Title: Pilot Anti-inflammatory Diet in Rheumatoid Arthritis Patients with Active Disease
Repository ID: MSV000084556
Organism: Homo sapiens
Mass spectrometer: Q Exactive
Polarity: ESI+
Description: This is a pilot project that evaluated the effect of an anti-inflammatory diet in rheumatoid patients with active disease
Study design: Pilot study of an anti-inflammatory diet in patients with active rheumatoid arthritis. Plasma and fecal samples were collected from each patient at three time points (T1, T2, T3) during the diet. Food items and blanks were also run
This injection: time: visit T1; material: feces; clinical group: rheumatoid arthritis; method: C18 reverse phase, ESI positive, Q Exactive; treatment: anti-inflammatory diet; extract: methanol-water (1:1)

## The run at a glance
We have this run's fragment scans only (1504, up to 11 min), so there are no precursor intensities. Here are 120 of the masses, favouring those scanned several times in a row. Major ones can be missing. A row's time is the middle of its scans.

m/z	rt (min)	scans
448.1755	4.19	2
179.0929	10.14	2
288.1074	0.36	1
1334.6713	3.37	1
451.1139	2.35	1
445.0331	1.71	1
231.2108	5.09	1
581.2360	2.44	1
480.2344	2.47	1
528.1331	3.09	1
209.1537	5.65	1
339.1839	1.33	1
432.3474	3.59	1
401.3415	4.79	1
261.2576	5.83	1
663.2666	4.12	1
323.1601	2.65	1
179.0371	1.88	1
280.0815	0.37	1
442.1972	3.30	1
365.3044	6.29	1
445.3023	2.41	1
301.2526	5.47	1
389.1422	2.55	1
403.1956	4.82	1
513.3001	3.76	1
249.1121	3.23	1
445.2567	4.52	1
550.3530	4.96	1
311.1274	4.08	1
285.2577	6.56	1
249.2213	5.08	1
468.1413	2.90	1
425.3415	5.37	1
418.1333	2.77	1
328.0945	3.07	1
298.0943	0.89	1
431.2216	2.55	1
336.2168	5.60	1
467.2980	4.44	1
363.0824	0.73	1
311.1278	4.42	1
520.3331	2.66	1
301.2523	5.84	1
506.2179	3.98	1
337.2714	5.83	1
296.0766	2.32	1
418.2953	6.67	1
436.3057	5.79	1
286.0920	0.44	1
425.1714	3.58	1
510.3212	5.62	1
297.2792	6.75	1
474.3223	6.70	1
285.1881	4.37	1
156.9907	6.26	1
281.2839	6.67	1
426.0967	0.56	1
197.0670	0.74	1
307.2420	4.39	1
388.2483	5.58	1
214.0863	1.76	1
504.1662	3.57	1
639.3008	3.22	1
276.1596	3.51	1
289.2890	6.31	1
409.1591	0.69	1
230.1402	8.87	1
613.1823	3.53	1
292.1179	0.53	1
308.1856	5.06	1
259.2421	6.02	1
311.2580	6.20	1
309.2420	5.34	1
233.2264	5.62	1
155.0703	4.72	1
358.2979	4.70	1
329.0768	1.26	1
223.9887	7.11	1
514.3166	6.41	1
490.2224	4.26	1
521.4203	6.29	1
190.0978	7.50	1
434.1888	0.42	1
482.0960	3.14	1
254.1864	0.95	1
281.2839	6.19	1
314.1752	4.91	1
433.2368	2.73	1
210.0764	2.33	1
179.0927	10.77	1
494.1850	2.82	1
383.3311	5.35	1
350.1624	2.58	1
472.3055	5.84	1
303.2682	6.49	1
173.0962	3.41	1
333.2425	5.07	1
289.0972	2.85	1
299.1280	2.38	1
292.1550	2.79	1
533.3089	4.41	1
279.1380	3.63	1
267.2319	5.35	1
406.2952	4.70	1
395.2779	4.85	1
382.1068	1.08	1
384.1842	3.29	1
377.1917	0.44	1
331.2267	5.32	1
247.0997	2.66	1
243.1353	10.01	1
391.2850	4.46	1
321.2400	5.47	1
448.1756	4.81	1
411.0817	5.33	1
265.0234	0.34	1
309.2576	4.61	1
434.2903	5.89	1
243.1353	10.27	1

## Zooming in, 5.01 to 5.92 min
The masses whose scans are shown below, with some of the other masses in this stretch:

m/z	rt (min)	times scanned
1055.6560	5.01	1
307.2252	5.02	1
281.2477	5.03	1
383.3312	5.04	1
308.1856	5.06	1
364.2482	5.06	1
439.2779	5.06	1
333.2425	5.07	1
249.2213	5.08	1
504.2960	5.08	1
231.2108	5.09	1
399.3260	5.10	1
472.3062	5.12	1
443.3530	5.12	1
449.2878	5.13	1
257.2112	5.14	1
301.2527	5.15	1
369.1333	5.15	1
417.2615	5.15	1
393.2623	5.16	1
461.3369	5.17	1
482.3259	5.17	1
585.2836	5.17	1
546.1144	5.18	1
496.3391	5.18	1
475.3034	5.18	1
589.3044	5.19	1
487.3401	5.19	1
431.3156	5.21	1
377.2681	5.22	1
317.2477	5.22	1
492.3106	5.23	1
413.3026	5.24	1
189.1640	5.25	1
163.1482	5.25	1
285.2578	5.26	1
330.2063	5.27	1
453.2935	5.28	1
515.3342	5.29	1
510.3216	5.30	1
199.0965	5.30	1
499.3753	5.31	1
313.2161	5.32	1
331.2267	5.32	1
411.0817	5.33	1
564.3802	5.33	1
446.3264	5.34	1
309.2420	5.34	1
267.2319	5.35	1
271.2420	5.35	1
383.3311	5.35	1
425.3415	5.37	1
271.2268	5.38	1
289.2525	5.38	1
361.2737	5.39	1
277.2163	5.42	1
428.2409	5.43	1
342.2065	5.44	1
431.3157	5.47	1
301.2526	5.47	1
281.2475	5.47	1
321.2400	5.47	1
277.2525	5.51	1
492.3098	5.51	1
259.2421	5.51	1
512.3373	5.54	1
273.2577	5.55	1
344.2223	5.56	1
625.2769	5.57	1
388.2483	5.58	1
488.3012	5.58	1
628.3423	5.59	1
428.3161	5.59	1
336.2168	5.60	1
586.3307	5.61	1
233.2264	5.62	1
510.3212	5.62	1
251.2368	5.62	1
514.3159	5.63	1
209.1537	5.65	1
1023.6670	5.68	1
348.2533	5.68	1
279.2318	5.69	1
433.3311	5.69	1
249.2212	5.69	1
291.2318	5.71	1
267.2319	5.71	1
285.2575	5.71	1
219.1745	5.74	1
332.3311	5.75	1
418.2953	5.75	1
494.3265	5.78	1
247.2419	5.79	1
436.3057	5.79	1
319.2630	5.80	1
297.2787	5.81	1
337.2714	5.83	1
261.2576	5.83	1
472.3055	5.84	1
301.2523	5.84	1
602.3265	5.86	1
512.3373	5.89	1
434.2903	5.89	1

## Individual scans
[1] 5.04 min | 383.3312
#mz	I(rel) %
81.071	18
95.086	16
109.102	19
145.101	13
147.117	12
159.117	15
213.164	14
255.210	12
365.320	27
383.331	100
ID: The ion is C27H43O+. Likely class: Steroids and steroid derivatives.
Possible structures (probability): CC(C)=CCCC(C)C1CCC2C3C(O)CC4CC(O)CCC4(C)C3CC(O)C12C as [M+H-2H2O]+, p=6% | 7-dehydrodesmosterol, CC(C)=CCCC(C)C1CCC2C3=CC=C4CC(O)CCC4(C)C3CCC21C as [M+H]+, p=4% | not listed, p=90%
Assigned peaks: 383.331 C27H43O+ precursor | 365.320 C27H41+ loss of H2O | 255.210 C19H27+ loss of C8H16O | 213.164 C16H21+ loss of C11H22O | 159.117 C12H15+ | 147.117 C11H15+ | 145.101 C11H13+ | 109.102 C8H13+ | 95.086 C7H11+ | 81.071 C6H9+

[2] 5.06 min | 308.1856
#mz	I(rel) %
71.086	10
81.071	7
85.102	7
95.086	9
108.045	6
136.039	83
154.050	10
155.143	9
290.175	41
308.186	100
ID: [M+H]+ of C17H25NO4; best candidate, uncertain: 5-(decanoylamino)-2-hydroxybenzoic acid, CCCCCCCCCC(=O)Nc1ccc(O)c(C(=O)O)c1. Likely class: Benzene and substituted derivatives.
Possible structures for C17H25NO4 [M+H]+ (probability): 5-(decanoylamino)-2-hydroxybenzoic acid, CCCCCCCCCC(=O)Nc1ccc(O)c(C(=O)O)c1, p=70% | not listed, p=30%
Assigned peaks: 308.186 C17H26NO4+ precursor | 290.175 C17H24NO3+ loss of H2O | 155.143 C10H19O+ loss of C7H7NO3 | 154.050 C7H8NO3+ loss of C10H18O | 136.039 C7H6NO2+ loss of C10H20O2 | 108.045 C6H6NO+ | 95.086 C7H11+ | 85.102 C6H13+ | 81.071 C6H9+ | 71.086 C5H11+

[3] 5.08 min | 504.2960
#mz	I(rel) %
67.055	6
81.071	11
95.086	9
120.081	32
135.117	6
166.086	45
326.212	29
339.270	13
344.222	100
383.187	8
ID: Tentative composition C28H42NO7+.
Assigned peaks: 344.222 C21H30NO3+ loss of C7H12O4 | 339.270 C24H35O+ loss of C4H7NO6 | 326.212 C21H28NO2+ loss of C7H14O5 | 166.086 C9H12NO2+ | 135.117 C10H15+ | 120.081 C8H10N+ | 95.086 C7H11+ | 81.071 C6H9+ | 67.055 C5H7+

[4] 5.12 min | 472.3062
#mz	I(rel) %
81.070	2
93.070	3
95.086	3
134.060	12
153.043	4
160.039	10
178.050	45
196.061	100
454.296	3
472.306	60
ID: Precursor ion composition C28H42NO5+; no structure assigned.
Assigned peaks: 472.306 C28H42NO5+ precursor | 196.061 C9H10NO4+ | 178.050 C9H8NO3+ | 160.039 C9H6NO2+ | 134.060 C8H8NO+

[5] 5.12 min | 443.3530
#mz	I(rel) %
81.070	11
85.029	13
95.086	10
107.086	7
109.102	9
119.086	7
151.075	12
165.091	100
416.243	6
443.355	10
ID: The ion is C29H47O3+. Likely class: Prenol lipids.
Possible structures (probability): CC(=CCCC(C)(O)C=Cc1c(C)c(O)c(C)c(C)c1O)CCC=C(C)CCCC(C)C as [M+H]+, p=8% | 13'-carboxy-alpha-tocopherol, Cc1c(C)c2c(c(C)c1O)CCC(C)(CCCC(C)CCCC(C)CCCC(C)C(=O)O)O2 as [M+H-H2O]+, p=4% | not listed, p=88%
Assigned peaks: 443.355 C29H47O3+ precursor | 165.091 C10H13O2+ | 151.075 C9H11O2+ | 119.086 C9H11+ | 109.102 C8H13+ | 107.086 C8H11+ | 95.086 C7H11+ | 85.029 C4H5O2+ | 81.070 C6H9+

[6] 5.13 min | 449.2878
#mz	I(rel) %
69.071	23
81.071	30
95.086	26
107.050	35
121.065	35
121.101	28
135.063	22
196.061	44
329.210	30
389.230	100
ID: By mass alone: 121.101 C9H13+, 121.065 C8H9O+, 107.050 C7H7O+. No formula scored well. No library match.

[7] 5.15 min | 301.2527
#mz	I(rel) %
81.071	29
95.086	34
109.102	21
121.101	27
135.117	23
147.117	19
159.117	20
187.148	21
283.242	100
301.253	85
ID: Level 3: related to the [M+H-H2O]+ ion of Androsterone, CC12CCC3C(CCC4CC(O)CCC43C)C1CCC2=O, with +C2H4 (+28.0313 Da). 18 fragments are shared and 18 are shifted. That gives C21H33O+. Treat the relationship as a lead only.
Assigned peaks: 301.253 C21H33O+ precursor | 283.242 C21H31+ loss of H2O | 187.148 C14H19+ loss of C7H14O | 159.117 C12H15+ loss of C9H18O | 147.117 C11H15+ loss of C10H18O | 135.117 C10H15+ loss of C11H18O | 121.101 C9H13+ loss of C12H20O | 109.102 C8H13+ loss of C13H20O | 95.086 C7H11+ | 81.071 C6H9+

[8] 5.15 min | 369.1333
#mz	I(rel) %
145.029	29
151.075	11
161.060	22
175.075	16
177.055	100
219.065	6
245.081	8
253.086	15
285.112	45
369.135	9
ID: Level 2: curcumin | C21H20O6 | [M+H]+ | COc1cc(C=CC(=O)CC(=O)C=Cc2ccc(O)c(OC)c2)ccc1O Could also be COc1ccc(C=CC(=O)CC(=O)C=Cc2cccc(O)c2OC)cc1O. Belongs to Diarylheptanoids.
Assigned peaks: 369.135 C21H21O6+ precursor | 285.112 C17H17O4+ loss of C4H4O2 | 253.086 C16H13O3+ loss of C5H8O3 | 245.081 C14H13O4+ loss of C7H8O2 | 219.065 C12H11O4+ loss of C9H10O2 | 177.055 C10H9O3+ loss of C11H12O3 | 175.075 C11H11O2+ loss of C10H10O4 | 161.060 C10H9O2+ | 151.075 C9H11O2+ | 145.029 C9H5O2+

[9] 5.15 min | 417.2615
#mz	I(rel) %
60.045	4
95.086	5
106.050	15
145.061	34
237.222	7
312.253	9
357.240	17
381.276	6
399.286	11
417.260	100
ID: C23H38NaO5+; most likely C23H38O5 as [M+Na]+. No structure assigned.

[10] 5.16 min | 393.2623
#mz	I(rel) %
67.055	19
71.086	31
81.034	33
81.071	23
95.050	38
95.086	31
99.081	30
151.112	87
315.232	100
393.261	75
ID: Tentative composition C21H38NaO5+. This scan alone may not settle the call.
Possible structures for C21H38O5 [M+Na]+ (probability): 1,4r-diacetoxy-2r-hydroxy-n-heptadeca-16-ene, C=CCCCCCCCCCCCC(CC(O)COC(C)=O)OC(C)=O, p=5% | 1,2r-diacetoxy-4r-hydroxy-n-heptadeca-16-ene, C=CCCCCCCCCCCCC(O)CC(COC(C)=O)OC(C)=O, p=3% | not listed, p=92%
Assigned peaks: 393.261 C21H38NaO5+ precursor | 315.232 C21H31O2+ | 151.112 C10H15O+ | 99.081 C6H11O+ | 95.086 C7H11+ | 95.050 C6H7O+ | 81.071 C6H9+ | 81.034 C5H5O+ | 71.086 C5H11+ | 67.055 C5H7+

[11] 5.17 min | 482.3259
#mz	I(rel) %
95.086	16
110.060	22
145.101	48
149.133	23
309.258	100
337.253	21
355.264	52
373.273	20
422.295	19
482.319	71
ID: By mass alone: 149.133 C11H17+, 145.101 C11H13+, 110.060 C6H8NO+. No formula scored well. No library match.

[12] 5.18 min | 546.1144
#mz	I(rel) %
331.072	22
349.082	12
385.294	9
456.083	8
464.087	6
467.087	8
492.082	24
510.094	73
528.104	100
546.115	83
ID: Tentative composition C27H20N3O10+.
Assigned peaks: 546.115 C27H20N3O10+ precursor | 528.104 C27H18N3O9+ loss of H2O | 510.094 C27H16N3O8+ loss of 2 H2O | 492.082 C24H16N2O10+• | 456.083 C24H14N3O7+ loss of C3H6O3 | 349.082 C19H13N2O5+ loss of C8H7NO5 | 331.072 C19H11N2O4+

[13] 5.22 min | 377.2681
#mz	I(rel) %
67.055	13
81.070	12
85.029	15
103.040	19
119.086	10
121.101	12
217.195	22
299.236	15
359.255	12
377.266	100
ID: Tentative composition C21H38NaO4+.
Assigned peaks: 377.266 C21H38NaO4+ precursor | 217.195 C16H25+ | 121.101 C9H13+ | 119.086 C9H11+ | 103.040 C4H7O3+ | 85.029 C4H5O2+ | 81.070 C6H9+ | 67.055 C5H7+

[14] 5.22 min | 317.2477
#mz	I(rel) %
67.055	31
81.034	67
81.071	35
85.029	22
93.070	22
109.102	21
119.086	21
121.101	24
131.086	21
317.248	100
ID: The ion is C21H33O2+.
Possible structures for C21H32O2 [M+H]+ (probability): CCCCCC(=O)C=CC=CCCCCCCCc1ccco1 (in silico), p=11% | not listed, p=89%
Assigned peaks: 317.248 C21H33O2+ precursor | 131.086 C10H11+ loss of C11H22O2 | 121.101 C9H13+ loss of C12H20O2 | 119.086 C9H11+ loss of C12H22O2 | 109.102 C8H13+ | 93.070 C7H9+ | 85.029 C4H5O2+ | 81.071 C6H9+ | 81.034 C5H5O+ | 67.055 C5H7+

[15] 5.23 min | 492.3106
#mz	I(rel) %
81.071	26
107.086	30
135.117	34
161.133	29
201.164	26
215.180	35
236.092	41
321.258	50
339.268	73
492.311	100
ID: Tentative composition C31H42NO4+. Likely class: Steroids and steroid derivatives.
Assigned peaks: 492.311 C31H42NO4+ precursor | 339.268 C24H35O+ loss of C7H7NO3 | 321.258 C24H33+ loss of C7H9NO4 | 236.092 C12H14NO4+ | 215.180 C16H23+ | 201.164 C15H21+ | 161.133 C12H17+ | 135.117 C10H15+ | 107.086 C8H11+ | 81.071 C6H9+

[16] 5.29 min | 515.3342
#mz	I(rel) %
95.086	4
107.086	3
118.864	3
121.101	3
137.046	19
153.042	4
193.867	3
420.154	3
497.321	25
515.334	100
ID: By mass alone: 137.046 C5H5N4O+, 107.086 C8H11+, 95.086 C7H11+. No formula scored well. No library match.

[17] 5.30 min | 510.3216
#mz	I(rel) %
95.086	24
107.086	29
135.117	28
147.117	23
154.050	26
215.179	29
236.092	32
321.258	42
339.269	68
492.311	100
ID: Tentative composition C31H44NO5+.
Possible structures for C31H45NO6 [M+H-H2O]+ (probability): CC(CCC(=O)Nc1ccc(O)c(C(=O)O)c1)C1CCC2C3CCC4CC(O)CCC4(C)C3CC(O)C12C (in silico), p=20% | not listed, p=80%
Assigned peaks: 492.311 C31H42NO4+ loss of H2O | 339.269 C24H35O+ loss of C7H9NO4 | 321.258 C24H33+ loss of C7H11NO5 | 236.092 C12H14NO4+ | 215.179 C16H23+ | 154.050 C7H8NO3+ | 147.117 C11H15+ | 135.117 C10H15+ | 107.086 C8H11+ | 95.086 C7H11+

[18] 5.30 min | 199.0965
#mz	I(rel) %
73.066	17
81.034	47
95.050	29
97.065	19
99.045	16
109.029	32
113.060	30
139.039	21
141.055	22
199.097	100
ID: Tentative composition C10H15O4+. Possibly formed in the source.
Assigned peaks: 199.097 C10H15O4+ precursor | 141.055 C7H9O3+ loss of C3H6O | 139.039 C7H7O3+ loss of C3H8O | 113.060 C6H9O2+ loss of C4H6O2 | 109.029 C6H5O2+ loss of C4H10O2 | 99.045 C5H7O2+ loss of C5H8O2 | 97.065 C6H9O+ loss of C4H6O3 | 95.050 C6H7O+ loss of C4H8O3 | 81.034 C5H5O+ loss of C5H10O3 | 73.066 C4H9O+ loss of C6H6O3

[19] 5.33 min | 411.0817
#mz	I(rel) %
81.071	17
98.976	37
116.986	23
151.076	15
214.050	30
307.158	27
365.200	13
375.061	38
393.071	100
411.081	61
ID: Losses from the precursor: H2O to 393.071, 2 H2O to 375.061. By mass alone: 151.076 C9H11O2+. No formula scored well. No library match.

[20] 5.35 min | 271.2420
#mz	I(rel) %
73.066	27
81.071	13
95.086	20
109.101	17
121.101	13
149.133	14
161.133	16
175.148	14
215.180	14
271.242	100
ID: The ion is C20H31+.
Assigned peaks: 271.242 C20H31+ precursor | 215.180 C16H23+ loss of C4H8 | 175.148 C13H19+ loss of C7H12 | 161.133 C12H17+ loss of C8H14 | 149.133 C11H17+ loss of C9H14 | 121.101 C9H13+ loss of C11H18 | 109.101 C8H13+ loss of C12H18 | 95.086 C7H11+ loss of C13H20 | 81.071 C6H9+ loss of C14H22

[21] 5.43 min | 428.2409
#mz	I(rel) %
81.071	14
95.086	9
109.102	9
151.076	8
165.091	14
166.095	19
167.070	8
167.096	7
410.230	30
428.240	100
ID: C23H35NNaO5+; most likely C23H35NO5 as [M+Na]+. No structure assigned. Likely class: Benzene and substituted derivatives. This ion alone may not settle the call.
Assigned peaks: 428.240 C23H35NNaO5+ precursor | 410.230 C23H33NNaO4+ loss of H2O | 167.070 C9H11O3+ | 165.091 C10H13O2+ | 151.076 C9H11O2+ | 109.102 C8H13+ | 95.086 C7H11+ | 81.071 C6H9+

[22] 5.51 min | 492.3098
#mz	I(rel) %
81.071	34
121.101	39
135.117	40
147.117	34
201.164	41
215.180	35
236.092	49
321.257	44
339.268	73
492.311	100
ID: C31H42NO4+; most likely C31H45NO6 as [M+H-2H2O]+. No structure assigned. Likely class: Steroids and steroid derivatives.
Possible structures for C31H45NO6 [M+H-2H2O]+ (probability): CC(CCC(=O)Nc1ccc(O)c(C(=O)O)c1)C1CCC2C3CCC4CC(O)CCC4(C)C3CC(O)C12C (in silico), p=12% | CC(CCC(=O)Nc1ccc(O)c(C(=O)O)c1)C1CCC2C3C(O)CC4CC(O)CCC4(C)C3CCC12C, p=5% | not listed, p=83%
Assigned peaks: 492.311 C31H42NO4+ precursor | 339.268 C24H35O+ loss of C7H7NO3 | 236.092 C12H14NO4+ | 215.180 C16H23+ | 201.164 C15H21+ | 147.117 C11H15+ | 135.117 C10H15+ | 121.101 C9H13+ | 81.071 C6H9+

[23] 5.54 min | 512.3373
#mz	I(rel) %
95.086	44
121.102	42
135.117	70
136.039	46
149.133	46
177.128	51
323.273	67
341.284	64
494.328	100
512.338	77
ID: The ion is C31H46NO5+. Likely class: Steroids and steroid derivatives.
Assigned peaks: 512.338 C31H46NO5+ precursor | 494.328 C31H44NO4+ loss of H2O | 341.284 C24H37O+ loss of C7H9NO4 | 323.273 C24H35+ loss of C7H11NO5 | 177.128 C12H17O+ | 149.133 C11H17+ | 136.039 C7H6NO2+ | 135.117 C10H15+ | 121.102 C9H13+ | 95.086 C7H11+

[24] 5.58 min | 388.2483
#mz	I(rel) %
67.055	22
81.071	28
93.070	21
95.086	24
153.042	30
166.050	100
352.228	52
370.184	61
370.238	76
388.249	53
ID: The ion is C23H34NO4+.
Assigned peaks: 388.249 C23H34NO4+ precursor | 370.238 C23H32NO3+ loss of H2O | 352.228 C23H30NO2+ loss of 2 H2O | 166.050 C8H8NO3+ | 153.042 C7H7NO3+• | 95.086 C7H11+ | 93.070 C7H9+ | 81.071 C6H9+ | 67.055 C5H7+

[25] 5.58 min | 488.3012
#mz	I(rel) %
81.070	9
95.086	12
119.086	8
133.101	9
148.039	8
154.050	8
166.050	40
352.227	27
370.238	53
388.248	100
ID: C28H42NO6+; most likely C28H41NO6 as [M+H]+. No structure assigned.
Assigned peaks: 388.248 C23H34NO4+ loss of C5H8O2 | 370.238 C23H32NO3+ loss of C5H10O3 | 166.050 C8H8NO3+ | 154.050 C7H8NO3+ | 148.039 C8H6NO2+ | 133.101 C10H13+ | 119.086 C9H11+ | 95.086 C7H11+ | 81.070 C6H9+

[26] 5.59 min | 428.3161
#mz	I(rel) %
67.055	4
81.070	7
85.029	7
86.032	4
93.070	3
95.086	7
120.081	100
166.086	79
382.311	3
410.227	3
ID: C27H42NO3+; most likely C27H41NO3 as [M+H]+. No structure assigned. Likely class: Carboxylic acids and derivatives.
Assigned peaks: 166.086 C9H12NO2+ | 120.081 C8H10N+ | 95.086 C7H11+ | 85.029 C4H5O2+ | 81.070 C6H9+ | 67.055 C5H7+

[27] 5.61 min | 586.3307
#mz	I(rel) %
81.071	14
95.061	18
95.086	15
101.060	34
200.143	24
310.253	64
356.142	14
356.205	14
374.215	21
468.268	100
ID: Tentative composition C32H48N3O5S+.
Assigned peaks: 468.268 C27H38N3O2S+ loss of C5H10O3 | 374.215 C22H32NO2S+ | 356.205 C22H30NOS+ | 310.253 C22H32N+ | 200.143 C14H18N+ | 101.060 C5H9O2+ | 95.086 C7H11+ | 95.061 C5H7N2+ | 81.071 C6H9+

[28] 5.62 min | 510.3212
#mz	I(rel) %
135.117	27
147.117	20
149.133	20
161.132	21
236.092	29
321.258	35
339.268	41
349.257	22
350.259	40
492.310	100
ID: Tentative composition C31H44NO5+.
Assigned peaks: 339.268 C24H35O+ loss of C7H9NO4 | 321.258 C24H33+ loss of C7H11NO5 | 236.092 C12H14NO4+ | 161.132 C12H17+ | 149.133 C11H17+ | 147.117 C11H15+ | 135.117 C10H15+

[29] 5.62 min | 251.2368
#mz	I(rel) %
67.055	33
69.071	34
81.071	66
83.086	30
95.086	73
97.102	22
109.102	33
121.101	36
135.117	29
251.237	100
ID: The ion is C17H31O+.
Assigned peaks: 251.237 C17H31O+ precursor | 135.117 C10H15+ loss of C7H16O | 121.101 C9H13+ loss of C8H18O | 109.102 C8H13+ loss of C9H18O | 97.102 C7H13+ loss of C10H18O | 95.086 C7H11+ loss of C10H20O | 83.086 C6H11+ loss of C11H20O | 81.071 C6H9+ loss of C11H22O | 69.071 C5H9+ loss of C12H22O | 67.055 C5H7+ loss of C12H24O

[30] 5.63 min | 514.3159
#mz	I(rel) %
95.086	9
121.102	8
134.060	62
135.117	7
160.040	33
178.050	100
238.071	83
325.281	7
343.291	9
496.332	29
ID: Tentative composition C30H44NO6+.
Assigned peaks: 238.071 C11H12NO5+ | 178.050 C9H8NO3+ | 160.040 C9H6NO2+ | 135.117 C10H15+ | 134.060 C8H8NO+ | 121.102 C9H13+ | 95.086 C7H11+

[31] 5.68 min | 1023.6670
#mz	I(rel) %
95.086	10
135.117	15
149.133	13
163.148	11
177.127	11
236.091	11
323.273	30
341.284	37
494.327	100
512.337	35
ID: The ion is C62H91N2O10+. Likely class: Steroids and steroid derivatives.
Assigned peaks: 512.337 C31H46NO5+ | 494.327 C31H44NO4+ | 341.284 C24H37O+ | 323.273 C24H35+ | 236.091 C12H14NO4+ | 177.127 C12H17O+ | 163.148 C12H19+ | 149.133 C11H17+ | 135.117 C10H15+ | 95.086 C7H11+

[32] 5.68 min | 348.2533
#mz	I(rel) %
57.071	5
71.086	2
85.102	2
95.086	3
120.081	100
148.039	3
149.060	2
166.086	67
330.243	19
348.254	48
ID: Putatively N-Dodecanoylphenylalanine (C21H33NO3, [M+H]+): CCCCCCCCCCCC(=O)NC(Cc1ccccc1)C(=O)O Chain isomers are possible.
Assigned peaks: 348.254 C21H34NO3+ precursor | 166.086 C9H12NO2+ loss of C12H22O | 149.060 C9H9O2+ loss of C12H25NO | 120.081 C8H10N+ | 95.086 C7H11+ | 85.102 C6H13+ | 71.086 C5H11+ | 57.071 C4H9+

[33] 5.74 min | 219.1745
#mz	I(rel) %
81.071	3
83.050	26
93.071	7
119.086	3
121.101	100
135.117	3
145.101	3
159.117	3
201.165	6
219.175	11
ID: The ion is C15H23O+. Likely class: Prenol lipids.
Possible structures for C15H22O [M+H]+ (probability): Curlone, C=C1C=CC(C(C)CC(=O)C=C(C)C)CC1, p=29% | not listed, p=71%
Assigned peaks: 219.175 C15H23O+ precursor | 201.165 C15H21+ loss of H2O | 121.101 C9H13+ loss of C6H10O | 93.071 C7H9+ loss of C8H14O | 83.050 C5H7O+ loss of C10H16

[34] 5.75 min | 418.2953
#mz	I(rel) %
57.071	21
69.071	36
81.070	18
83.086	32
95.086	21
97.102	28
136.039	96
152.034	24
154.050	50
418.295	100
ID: Tentatively the lipid FA 18:1 amide of 5-aminosalicylic acid (C25H39NO4, [M+H]+).
Assigned peaks: 418.295 C25H40NO4+ precursor | 154.050 C7H8NO3+ | 152.034 C7H6NO3+ | 136.039 C7H6NO2+ | 97.102 C7H13+ | 95.086 C7H11+ | 83.086 C6H11+ | 81.070 C6H9+ | 69.071 C5H9+ | 57.071 C4H9+

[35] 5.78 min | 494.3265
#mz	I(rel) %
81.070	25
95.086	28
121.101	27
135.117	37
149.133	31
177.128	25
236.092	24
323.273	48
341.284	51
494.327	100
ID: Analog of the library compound (CC(CCC(=O)O)C1CCC2C3CCC4CC(Nc5cc(C(=O)O)ccc5O)CCC4(C)C3CCC12C); mass difference -18.0106, -H2O. (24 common, 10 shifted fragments) That gives C31H44NO4+. The scaffold is a hypothesis.
Assigned peaks: 494.327 C31H44NO4+ precursor | 341.284 C24H37O+ loss of C7H7NO3 | 323.273 C24H35+ loss of C7H9NO4 | 177.128 C12H17O+ | 149.133 C11H17+ | 135.117 C10H15+ | 121.101 C9H13+ | 95.086 C7H11+ | 81.070 C6H9+

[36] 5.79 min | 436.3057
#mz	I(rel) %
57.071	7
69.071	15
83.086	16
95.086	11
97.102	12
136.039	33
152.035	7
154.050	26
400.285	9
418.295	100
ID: The ion is C25H42NO5+. Likely class: Benzene and substituted derivatives.
Assigned peaks: 418.295 C25H40NO4+ loss of H2O | 400.285 C25H38NO3+ loss of 2 H2O | 154.050 C7H8NO3+ | 152.035 C7H6NO3+ | 136.039 C7H6NO2+ | 97.102 C7H13+ | 95.086 C7H11+ | 83.086 C6H11+ | 69.071 C5H9+ | 57.071 C4H9+

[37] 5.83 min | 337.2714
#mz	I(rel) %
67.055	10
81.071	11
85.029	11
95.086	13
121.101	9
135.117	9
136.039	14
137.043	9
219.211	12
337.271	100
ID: By mass alone: 135.117 C10H15+, 121.101 C9H13+, 95.086 C7H11+. No formula scored well. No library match.

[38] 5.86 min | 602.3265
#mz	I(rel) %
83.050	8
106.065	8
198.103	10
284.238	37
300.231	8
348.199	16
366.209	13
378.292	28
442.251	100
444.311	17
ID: By mass alone: 106.065 C7H8N+, 83.050 C5H7O+. No formula scored well. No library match.

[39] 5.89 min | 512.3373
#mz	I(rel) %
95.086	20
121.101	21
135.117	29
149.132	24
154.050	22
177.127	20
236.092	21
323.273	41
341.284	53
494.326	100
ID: The ion is C31H46NO5+. Likely class: Steroids and steroid derivatives.
Assigned peaks: 494.326 C31H44NO4+ loss of H2O | 341.284 C24H37O+ loss of C7H9NO4 | 323.273 C24H35+ loss of C7H11NO5 | 236.092 C12H14NO4+ | 177.127 C12H17O+ | 154.050 C7H8NO3+ | 149.132 C11H17+ | 135.117 C10H15+ | 121.101 C9H13+ | 95.086 C7H11+

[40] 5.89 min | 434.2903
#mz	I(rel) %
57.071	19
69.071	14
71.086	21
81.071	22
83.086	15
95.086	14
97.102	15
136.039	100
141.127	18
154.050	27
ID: The ion is C25H40NO5+. Likely class: Benzene and substituted derivatives.
Assigned peaks: 154.050 C7H8NO3+ | 141.127 C9H17O+ | 136.039 C7H6NO2+ | 97.102 C7H13+ | 95.086 C7H11+ | 83.086 C6H11+ | 81.071 C6H9+ | 71.086 C5H11+ | 69.071 C5H9+ | 57.071 C4H9+

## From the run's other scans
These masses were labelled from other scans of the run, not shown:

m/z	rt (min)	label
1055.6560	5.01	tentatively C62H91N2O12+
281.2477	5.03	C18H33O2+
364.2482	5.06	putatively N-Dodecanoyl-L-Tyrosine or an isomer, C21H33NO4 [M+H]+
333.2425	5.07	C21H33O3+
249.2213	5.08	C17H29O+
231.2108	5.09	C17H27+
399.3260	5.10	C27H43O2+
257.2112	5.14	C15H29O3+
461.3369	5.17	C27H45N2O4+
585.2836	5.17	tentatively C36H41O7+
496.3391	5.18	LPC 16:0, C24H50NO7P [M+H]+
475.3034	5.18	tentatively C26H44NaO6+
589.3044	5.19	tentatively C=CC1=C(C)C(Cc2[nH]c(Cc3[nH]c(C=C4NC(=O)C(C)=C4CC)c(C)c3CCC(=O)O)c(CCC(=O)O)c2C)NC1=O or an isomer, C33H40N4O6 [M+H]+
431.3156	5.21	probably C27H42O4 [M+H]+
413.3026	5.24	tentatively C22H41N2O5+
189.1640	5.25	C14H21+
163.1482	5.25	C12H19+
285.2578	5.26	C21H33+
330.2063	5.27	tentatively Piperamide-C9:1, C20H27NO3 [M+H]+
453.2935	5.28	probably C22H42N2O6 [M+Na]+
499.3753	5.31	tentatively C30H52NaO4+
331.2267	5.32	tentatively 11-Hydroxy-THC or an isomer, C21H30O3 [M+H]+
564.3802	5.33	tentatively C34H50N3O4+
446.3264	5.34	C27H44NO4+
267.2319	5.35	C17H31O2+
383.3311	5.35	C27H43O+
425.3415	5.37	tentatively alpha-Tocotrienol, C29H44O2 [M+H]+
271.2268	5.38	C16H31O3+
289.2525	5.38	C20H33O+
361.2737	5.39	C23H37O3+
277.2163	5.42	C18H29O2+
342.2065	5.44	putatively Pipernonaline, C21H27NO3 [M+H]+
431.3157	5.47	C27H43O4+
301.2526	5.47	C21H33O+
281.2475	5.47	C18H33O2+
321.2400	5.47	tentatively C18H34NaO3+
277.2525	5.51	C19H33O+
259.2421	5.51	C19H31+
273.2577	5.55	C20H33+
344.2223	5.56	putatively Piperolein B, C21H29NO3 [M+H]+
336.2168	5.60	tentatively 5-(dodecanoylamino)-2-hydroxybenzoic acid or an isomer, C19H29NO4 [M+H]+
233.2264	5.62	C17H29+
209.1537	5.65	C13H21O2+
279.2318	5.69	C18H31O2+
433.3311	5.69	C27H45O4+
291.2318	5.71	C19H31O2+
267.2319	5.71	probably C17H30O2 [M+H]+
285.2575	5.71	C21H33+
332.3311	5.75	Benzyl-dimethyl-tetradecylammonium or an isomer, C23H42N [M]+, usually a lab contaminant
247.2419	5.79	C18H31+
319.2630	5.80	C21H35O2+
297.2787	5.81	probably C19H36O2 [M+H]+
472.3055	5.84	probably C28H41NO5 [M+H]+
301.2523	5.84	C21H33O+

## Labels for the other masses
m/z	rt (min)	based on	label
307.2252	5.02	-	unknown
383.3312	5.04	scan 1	C27H43O+
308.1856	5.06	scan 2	tentatively 5-(decanoylamino)-2-hydroxybenzoic acid, C17H25NO4 [M+H]+
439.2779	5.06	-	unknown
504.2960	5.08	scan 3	tentatively C28H42NO7+
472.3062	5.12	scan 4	C28H42NO5+
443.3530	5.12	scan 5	C29H47O3+
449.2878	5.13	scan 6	unknown
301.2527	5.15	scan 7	C21H33O+
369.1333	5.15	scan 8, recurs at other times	putatively curcumin or an isomer, C21H20O6 [M+H]+ (perhaps background, or a peak's tail)
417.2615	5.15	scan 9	probably C23H38O5 [M+Na]+
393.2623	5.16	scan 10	tentatively C21H38NaO5+
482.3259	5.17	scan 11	unknown
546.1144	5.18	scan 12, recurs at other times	tentatively C27H20N3O10+ (perhaps background, or a peak's tail)
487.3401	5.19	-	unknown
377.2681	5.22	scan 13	tentatively C21H38NaO4+
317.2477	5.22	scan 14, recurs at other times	C21H33O2+ (perhaps background, or a peak's tail)
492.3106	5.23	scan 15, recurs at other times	tentatively C31H42NO4+ (perhaps background, or a peak's tail)
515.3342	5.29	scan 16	unknown
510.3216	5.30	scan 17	tentatively C31H44NO5+
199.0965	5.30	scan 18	tentatively C10H15O4+
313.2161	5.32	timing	probably [M+H-H2O]+ of the molecule that gives 331.2267 (tentatively 11-Hydroxy-THC or an isomer)
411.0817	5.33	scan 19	unknown
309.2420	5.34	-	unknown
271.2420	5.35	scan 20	C20H31+
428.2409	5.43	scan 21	probably C23H35NO5 [M+Na]+
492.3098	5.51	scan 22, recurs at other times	probably C31H45NO6 [M+H-2H2O]+ (perhaps background, or a peak's tail)
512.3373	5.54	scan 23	C31H46NO5+
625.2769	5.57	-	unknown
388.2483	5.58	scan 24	C23H34NO4+
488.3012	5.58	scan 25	probably C28H41NO6 [M+H]+
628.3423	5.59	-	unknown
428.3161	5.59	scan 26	probably C27H41NO3 [M+H]+
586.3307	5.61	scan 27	tentatively C32H48N3O5S+
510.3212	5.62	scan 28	tentatively C31H44NO5+
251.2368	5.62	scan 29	C17H31O+
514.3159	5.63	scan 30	tentatively C30H44NO6+
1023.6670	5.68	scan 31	C62H91N2O10+
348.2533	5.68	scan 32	putatively N-Dodecanoylphenylalanine or an isomer, C21H33NO3 [M+H]+
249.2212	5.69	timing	probably [M+H-H2O]+ of the molecule that gives 267.2319 (C17H30O2)
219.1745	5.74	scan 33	C15H23O+
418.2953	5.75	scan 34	tentatively FA 18:1 amide of 5-aminosalicylic acid, C25H39NO4 [M+H]+
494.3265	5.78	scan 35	C31H44NO4+
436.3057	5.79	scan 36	C25H42NO5+
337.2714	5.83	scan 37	unknown
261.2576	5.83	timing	probably [M+H-2H2O]+ of the molecule that gives 297.2787 (C19H36O2)
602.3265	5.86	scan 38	unknown
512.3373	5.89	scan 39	C31H46NO5+
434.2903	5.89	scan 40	C25H40NO5+

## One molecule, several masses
- At 5.32 min, 2 masses probably come from one molecule, tentatively 11-Hydroxy-THC or an isomer (C21H30O3): 331.2267 [M+H]+ and 313.2161 [M+H-H2O]+.
- At 5.71 min, 2 masses probably come from one molecule, C17H30O2: 267.2319 [M+H]+ and 249.2212 [M+H-H2O]+.
- At 5.81 min, 2 masses probably come from one molecule, C19H36O2: 297.2787 [M+H]+ and 261.2576 [M+H-2H2O]+.